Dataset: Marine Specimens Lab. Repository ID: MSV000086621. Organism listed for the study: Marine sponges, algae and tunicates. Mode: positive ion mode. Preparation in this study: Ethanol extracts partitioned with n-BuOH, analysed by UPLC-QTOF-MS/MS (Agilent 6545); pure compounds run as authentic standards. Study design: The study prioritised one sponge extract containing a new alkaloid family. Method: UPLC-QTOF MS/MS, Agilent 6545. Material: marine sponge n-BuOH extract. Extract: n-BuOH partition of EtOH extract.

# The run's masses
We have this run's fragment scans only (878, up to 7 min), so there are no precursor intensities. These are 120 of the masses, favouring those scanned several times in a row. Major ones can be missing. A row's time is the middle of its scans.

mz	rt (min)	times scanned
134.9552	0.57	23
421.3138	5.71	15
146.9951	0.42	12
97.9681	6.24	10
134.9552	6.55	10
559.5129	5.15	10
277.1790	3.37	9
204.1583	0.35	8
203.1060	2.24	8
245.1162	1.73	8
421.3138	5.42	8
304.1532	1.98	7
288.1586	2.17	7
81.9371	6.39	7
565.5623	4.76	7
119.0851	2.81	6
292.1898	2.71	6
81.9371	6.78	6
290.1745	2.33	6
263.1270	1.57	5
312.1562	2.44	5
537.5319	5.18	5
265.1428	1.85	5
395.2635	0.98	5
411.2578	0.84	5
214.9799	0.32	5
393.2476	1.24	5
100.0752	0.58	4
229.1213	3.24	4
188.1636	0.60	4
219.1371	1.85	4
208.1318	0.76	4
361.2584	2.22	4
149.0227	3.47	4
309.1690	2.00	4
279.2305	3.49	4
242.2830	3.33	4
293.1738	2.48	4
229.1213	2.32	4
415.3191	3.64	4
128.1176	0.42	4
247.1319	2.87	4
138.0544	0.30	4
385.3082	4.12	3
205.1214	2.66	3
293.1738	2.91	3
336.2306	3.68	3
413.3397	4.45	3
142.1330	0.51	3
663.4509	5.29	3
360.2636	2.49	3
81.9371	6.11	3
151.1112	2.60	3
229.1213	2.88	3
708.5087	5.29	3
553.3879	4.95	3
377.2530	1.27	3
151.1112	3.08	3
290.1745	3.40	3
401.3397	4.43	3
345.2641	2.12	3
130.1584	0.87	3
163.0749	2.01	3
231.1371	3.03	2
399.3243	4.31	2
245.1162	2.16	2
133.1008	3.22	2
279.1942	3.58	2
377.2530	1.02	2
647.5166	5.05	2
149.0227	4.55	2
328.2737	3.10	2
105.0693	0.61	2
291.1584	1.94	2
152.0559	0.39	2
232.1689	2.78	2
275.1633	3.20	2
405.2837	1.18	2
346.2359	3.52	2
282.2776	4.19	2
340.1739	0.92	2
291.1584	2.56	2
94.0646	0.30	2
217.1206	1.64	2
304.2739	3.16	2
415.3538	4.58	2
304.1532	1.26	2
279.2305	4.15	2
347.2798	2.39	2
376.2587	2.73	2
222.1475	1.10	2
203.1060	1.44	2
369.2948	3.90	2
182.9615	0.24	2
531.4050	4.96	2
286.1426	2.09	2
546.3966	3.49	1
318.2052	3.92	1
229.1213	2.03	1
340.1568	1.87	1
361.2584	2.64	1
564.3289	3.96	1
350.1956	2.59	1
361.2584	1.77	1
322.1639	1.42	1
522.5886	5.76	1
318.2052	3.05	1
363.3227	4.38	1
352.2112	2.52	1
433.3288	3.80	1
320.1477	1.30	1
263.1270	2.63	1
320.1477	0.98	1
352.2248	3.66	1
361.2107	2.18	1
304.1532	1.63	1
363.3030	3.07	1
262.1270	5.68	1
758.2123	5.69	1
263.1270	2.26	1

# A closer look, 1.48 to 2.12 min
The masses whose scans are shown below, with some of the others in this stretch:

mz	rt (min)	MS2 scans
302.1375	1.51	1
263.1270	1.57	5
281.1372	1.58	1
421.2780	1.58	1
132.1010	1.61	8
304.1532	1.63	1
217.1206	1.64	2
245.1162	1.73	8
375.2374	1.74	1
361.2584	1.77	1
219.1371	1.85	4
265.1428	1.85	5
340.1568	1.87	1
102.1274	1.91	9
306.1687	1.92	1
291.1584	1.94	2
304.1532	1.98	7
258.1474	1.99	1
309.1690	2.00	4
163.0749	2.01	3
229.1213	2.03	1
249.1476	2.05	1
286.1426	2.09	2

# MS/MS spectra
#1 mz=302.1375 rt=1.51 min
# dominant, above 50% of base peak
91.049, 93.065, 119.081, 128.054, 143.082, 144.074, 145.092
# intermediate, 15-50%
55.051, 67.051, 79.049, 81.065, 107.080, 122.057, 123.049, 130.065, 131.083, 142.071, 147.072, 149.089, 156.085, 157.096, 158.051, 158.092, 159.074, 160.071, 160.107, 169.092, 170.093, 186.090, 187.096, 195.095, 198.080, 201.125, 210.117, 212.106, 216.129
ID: By mass alone: 130.065 C9H8N+, 119.081 C4H11N2O2+.

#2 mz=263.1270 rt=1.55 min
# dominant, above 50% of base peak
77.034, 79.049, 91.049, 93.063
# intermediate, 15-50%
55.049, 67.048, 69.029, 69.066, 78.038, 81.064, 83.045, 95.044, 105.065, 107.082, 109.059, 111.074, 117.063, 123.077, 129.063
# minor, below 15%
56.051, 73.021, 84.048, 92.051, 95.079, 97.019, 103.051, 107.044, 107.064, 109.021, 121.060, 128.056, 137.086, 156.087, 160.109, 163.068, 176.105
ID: Ion formula probably C15H19O4+. A better scan would help confirm this. Much of the strong signal is not assigned to this ion.

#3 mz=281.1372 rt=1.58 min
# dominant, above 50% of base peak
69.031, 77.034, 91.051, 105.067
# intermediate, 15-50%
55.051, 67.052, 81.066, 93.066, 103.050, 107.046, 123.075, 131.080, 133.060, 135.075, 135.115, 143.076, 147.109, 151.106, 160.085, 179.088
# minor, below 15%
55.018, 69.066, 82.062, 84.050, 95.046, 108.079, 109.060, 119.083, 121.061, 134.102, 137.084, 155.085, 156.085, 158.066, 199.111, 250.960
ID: Ion formula probably C15H21O5+. Much of the strong signal is not assigned to this ion.

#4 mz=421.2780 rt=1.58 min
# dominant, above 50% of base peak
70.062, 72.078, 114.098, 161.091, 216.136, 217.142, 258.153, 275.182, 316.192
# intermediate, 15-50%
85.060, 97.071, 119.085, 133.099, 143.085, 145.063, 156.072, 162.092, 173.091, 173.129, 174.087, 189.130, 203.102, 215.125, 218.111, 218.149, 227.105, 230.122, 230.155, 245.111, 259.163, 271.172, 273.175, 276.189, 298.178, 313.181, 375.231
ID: By mass alone: 161.091 C6H13N2O3+.

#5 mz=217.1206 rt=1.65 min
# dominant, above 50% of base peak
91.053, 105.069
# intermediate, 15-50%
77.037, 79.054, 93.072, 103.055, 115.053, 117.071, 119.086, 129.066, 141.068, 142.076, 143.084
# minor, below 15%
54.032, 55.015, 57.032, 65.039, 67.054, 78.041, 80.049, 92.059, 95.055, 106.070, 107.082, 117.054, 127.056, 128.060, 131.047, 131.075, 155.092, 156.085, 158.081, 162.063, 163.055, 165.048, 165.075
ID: Ion C12H18NaO2+, likely [M+Na]+ of C12H18O2; structure open.
Fragment ions: 55.015 = CH4NaO+; 57.032 = C3H5O+; 65.039 = C5H5+; 67.054 = C5H7+; 79.054 = C6H7+; 91.053 = C7H7+; 103.055 = C8H7+; 105.069 = C8H9+; 115.053 = C9H7+; 117.071 = C9H9+; 119.086 = C9H11+ loss of C3H7NaO2; 131.047 = C7H8NaO+ loss of C5H10O

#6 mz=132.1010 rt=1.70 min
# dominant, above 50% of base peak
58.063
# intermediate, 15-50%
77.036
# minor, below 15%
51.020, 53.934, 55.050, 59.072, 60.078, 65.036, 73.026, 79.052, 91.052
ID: Ion formula C6H14NO2+; adduct and structure open. A better scan would help confirm this. Much of the strong signal is not assigned to this ion.

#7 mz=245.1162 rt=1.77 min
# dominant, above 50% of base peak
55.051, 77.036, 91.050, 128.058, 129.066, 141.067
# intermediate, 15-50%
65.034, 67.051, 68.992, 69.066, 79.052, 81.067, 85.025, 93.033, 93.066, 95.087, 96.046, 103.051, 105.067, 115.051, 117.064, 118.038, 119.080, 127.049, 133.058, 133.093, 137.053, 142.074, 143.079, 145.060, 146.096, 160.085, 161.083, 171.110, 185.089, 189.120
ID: Ion formula probably C15H17O3+. Much of the strong signal is not assigned to this ion.

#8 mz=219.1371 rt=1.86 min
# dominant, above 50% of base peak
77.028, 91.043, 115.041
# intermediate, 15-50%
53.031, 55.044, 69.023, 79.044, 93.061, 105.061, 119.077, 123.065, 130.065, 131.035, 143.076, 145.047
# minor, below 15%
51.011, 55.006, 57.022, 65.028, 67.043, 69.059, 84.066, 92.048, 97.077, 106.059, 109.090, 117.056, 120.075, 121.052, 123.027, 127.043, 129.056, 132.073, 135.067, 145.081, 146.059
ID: By mass alone: 97.077 C5H9N2+.

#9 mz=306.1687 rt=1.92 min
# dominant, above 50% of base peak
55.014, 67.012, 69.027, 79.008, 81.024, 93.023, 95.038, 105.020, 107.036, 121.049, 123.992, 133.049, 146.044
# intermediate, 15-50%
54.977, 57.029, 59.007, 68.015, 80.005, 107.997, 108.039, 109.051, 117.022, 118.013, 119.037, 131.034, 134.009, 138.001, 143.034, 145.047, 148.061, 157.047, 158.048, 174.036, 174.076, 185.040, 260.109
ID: Ion formula probably C17H24NO4+. Much of the strong signal is not assigned to this ion.

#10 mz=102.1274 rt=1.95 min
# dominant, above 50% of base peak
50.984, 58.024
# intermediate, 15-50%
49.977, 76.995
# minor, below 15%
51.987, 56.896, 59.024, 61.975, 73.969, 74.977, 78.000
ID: Ion formula probably C6H16N+. Much of the strong signal is not assigned to this ion.

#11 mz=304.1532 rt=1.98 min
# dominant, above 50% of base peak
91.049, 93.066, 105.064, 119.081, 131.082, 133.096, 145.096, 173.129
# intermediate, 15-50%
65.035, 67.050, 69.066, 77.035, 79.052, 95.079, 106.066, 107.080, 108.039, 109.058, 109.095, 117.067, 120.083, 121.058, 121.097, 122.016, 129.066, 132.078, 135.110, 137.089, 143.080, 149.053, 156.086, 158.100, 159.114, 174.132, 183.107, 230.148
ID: By mass alone: 145.096 C6H13N2O2+, 133.096 C5H13N2O2+, 107.080 C3H11N2O2+.

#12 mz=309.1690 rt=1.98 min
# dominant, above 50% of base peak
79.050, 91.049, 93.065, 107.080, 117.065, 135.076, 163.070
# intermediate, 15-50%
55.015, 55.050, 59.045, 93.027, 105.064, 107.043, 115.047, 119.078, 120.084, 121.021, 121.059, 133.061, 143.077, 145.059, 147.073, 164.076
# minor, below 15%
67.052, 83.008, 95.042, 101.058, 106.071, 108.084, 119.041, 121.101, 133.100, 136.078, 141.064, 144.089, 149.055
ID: Ion formula probably C17H25O5+. Much of the strong signal is not assigned to this ion.

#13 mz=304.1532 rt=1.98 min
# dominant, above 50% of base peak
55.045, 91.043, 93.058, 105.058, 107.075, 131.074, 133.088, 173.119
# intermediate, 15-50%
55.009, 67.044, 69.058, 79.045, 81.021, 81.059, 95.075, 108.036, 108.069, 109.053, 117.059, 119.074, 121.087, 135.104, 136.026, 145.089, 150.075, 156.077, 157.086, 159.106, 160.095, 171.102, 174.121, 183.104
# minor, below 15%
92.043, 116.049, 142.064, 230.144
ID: Ion formula probably C17H22NO4+.
Fragment ions: 116.049 = C8H6N+; 142.064 = C10H8N+; 150.075 = C5H12NO4+; 157.086 = C8H13O3+; 171.102 = C9H15O3+

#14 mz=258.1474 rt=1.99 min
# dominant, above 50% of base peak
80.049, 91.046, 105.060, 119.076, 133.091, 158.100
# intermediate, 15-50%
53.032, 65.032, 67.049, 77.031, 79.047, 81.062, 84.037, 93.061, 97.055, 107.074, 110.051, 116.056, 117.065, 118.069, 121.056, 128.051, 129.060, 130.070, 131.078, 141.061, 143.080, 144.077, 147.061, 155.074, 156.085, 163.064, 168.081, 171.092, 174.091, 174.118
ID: Ion formula probably C16H20NO2+. Much of the strong signal is not assigned to this ion.

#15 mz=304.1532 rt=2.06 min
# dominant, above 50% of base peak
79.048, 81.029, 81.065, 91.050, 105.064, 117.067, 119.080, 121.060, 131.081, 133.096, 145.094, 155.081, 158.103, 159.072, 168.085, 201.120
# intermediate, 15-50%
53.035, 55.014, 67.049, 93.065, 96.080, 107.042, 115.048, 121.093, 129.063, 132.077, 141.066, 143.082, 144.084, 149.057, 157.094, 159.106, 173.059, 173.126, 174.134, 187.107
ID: Ion formula probably C17H22NO4+. This ion alone may not settle the call. Much of the strong signal is not assigned to this ion.

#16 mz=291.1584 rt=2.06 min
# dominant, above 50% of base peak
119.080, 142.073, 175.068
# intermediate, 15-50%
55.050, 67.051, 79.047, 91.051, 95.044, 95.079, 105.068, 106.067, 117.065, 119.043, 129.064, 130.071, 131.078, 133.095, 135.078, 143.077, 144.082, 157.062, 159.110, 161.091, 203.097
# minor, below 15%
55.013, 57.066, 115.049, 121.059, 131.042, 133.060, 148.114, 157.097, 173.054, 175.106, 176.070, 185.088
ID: By mass alone: 144.082 C10H10N+, 119.080 C4H11N2O2+, 117.065 C4H9N2O2+, 115.049 C4H7N2O2+.

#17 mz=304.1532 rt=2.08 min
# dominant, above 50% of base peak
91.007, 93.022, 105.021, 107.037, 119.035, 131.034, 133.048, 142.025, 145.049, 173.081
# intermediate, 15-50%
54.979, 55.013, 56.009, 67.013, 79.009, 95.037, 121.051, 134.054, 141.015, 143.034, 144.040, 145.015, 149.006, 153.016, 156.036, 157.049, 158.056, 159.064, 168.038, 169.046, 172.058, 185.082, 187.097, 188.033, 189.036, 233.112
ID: Ion formula probably C17H22NO4+.
Fragment ions: 119.035 = C4H7O4+; 121.051 = C4H9O4+; 131.034 = C5H7O4+; 133.048 = C5H9O4+; 143.034 = C6H7O4+; 145.049 = C6H9O4+; 157.049 = C7H9O4+; 159.064 = C7H11O4+; 173.081 = C8H13O4+; 185.082 = C9H13O4+; 187.097 = C9H15O4+; 188.033 = C10H6NO3+

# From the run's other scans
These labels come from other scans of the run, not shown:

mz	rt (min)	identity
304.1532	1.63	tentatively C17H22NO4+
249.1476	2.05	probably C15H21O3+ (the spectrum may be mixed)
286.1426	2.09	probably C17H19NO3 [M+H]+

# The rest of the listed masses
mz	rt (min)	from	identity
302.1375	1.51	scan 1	not assigned
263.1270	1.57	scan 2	tentatively C15H19O4+ (the spectrum may be mixed)
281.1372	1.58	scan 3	tentatively C15H21O5+ (the spectrum may be mixed)
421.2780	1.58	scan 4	not assigned
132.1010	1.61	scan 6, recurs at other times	probably C6H14NO2+ (the spectrum may be mixed) (perhaps background, or a peak's tail)
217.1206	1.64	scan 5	probably C12H18O2 [M+Na]+
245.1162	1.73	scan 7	tentatively C15H17O3+ (the spectrum may be mixed)
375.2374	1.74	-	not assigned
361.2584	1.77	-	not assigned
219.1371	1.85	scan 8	not assigned
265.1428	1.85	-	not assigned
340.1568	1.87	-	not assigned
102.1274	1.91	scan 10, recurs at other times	tentatively C6H16N+ (the spectrum may be mixed) (perhaps background, or a peak's tail)
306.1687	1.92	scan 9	tentatively C17H24NO4+ (the spectrum may be mixed)
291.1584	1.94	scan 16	not assigned
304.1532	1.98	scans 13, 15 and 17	tentatively C17H22NO4+
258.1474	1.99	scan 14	tentatively C16H20NO2+ (the spectrum may be mixed)
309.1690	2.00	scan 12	tentatively C17H25O5+ (the spectrum may be mixed)
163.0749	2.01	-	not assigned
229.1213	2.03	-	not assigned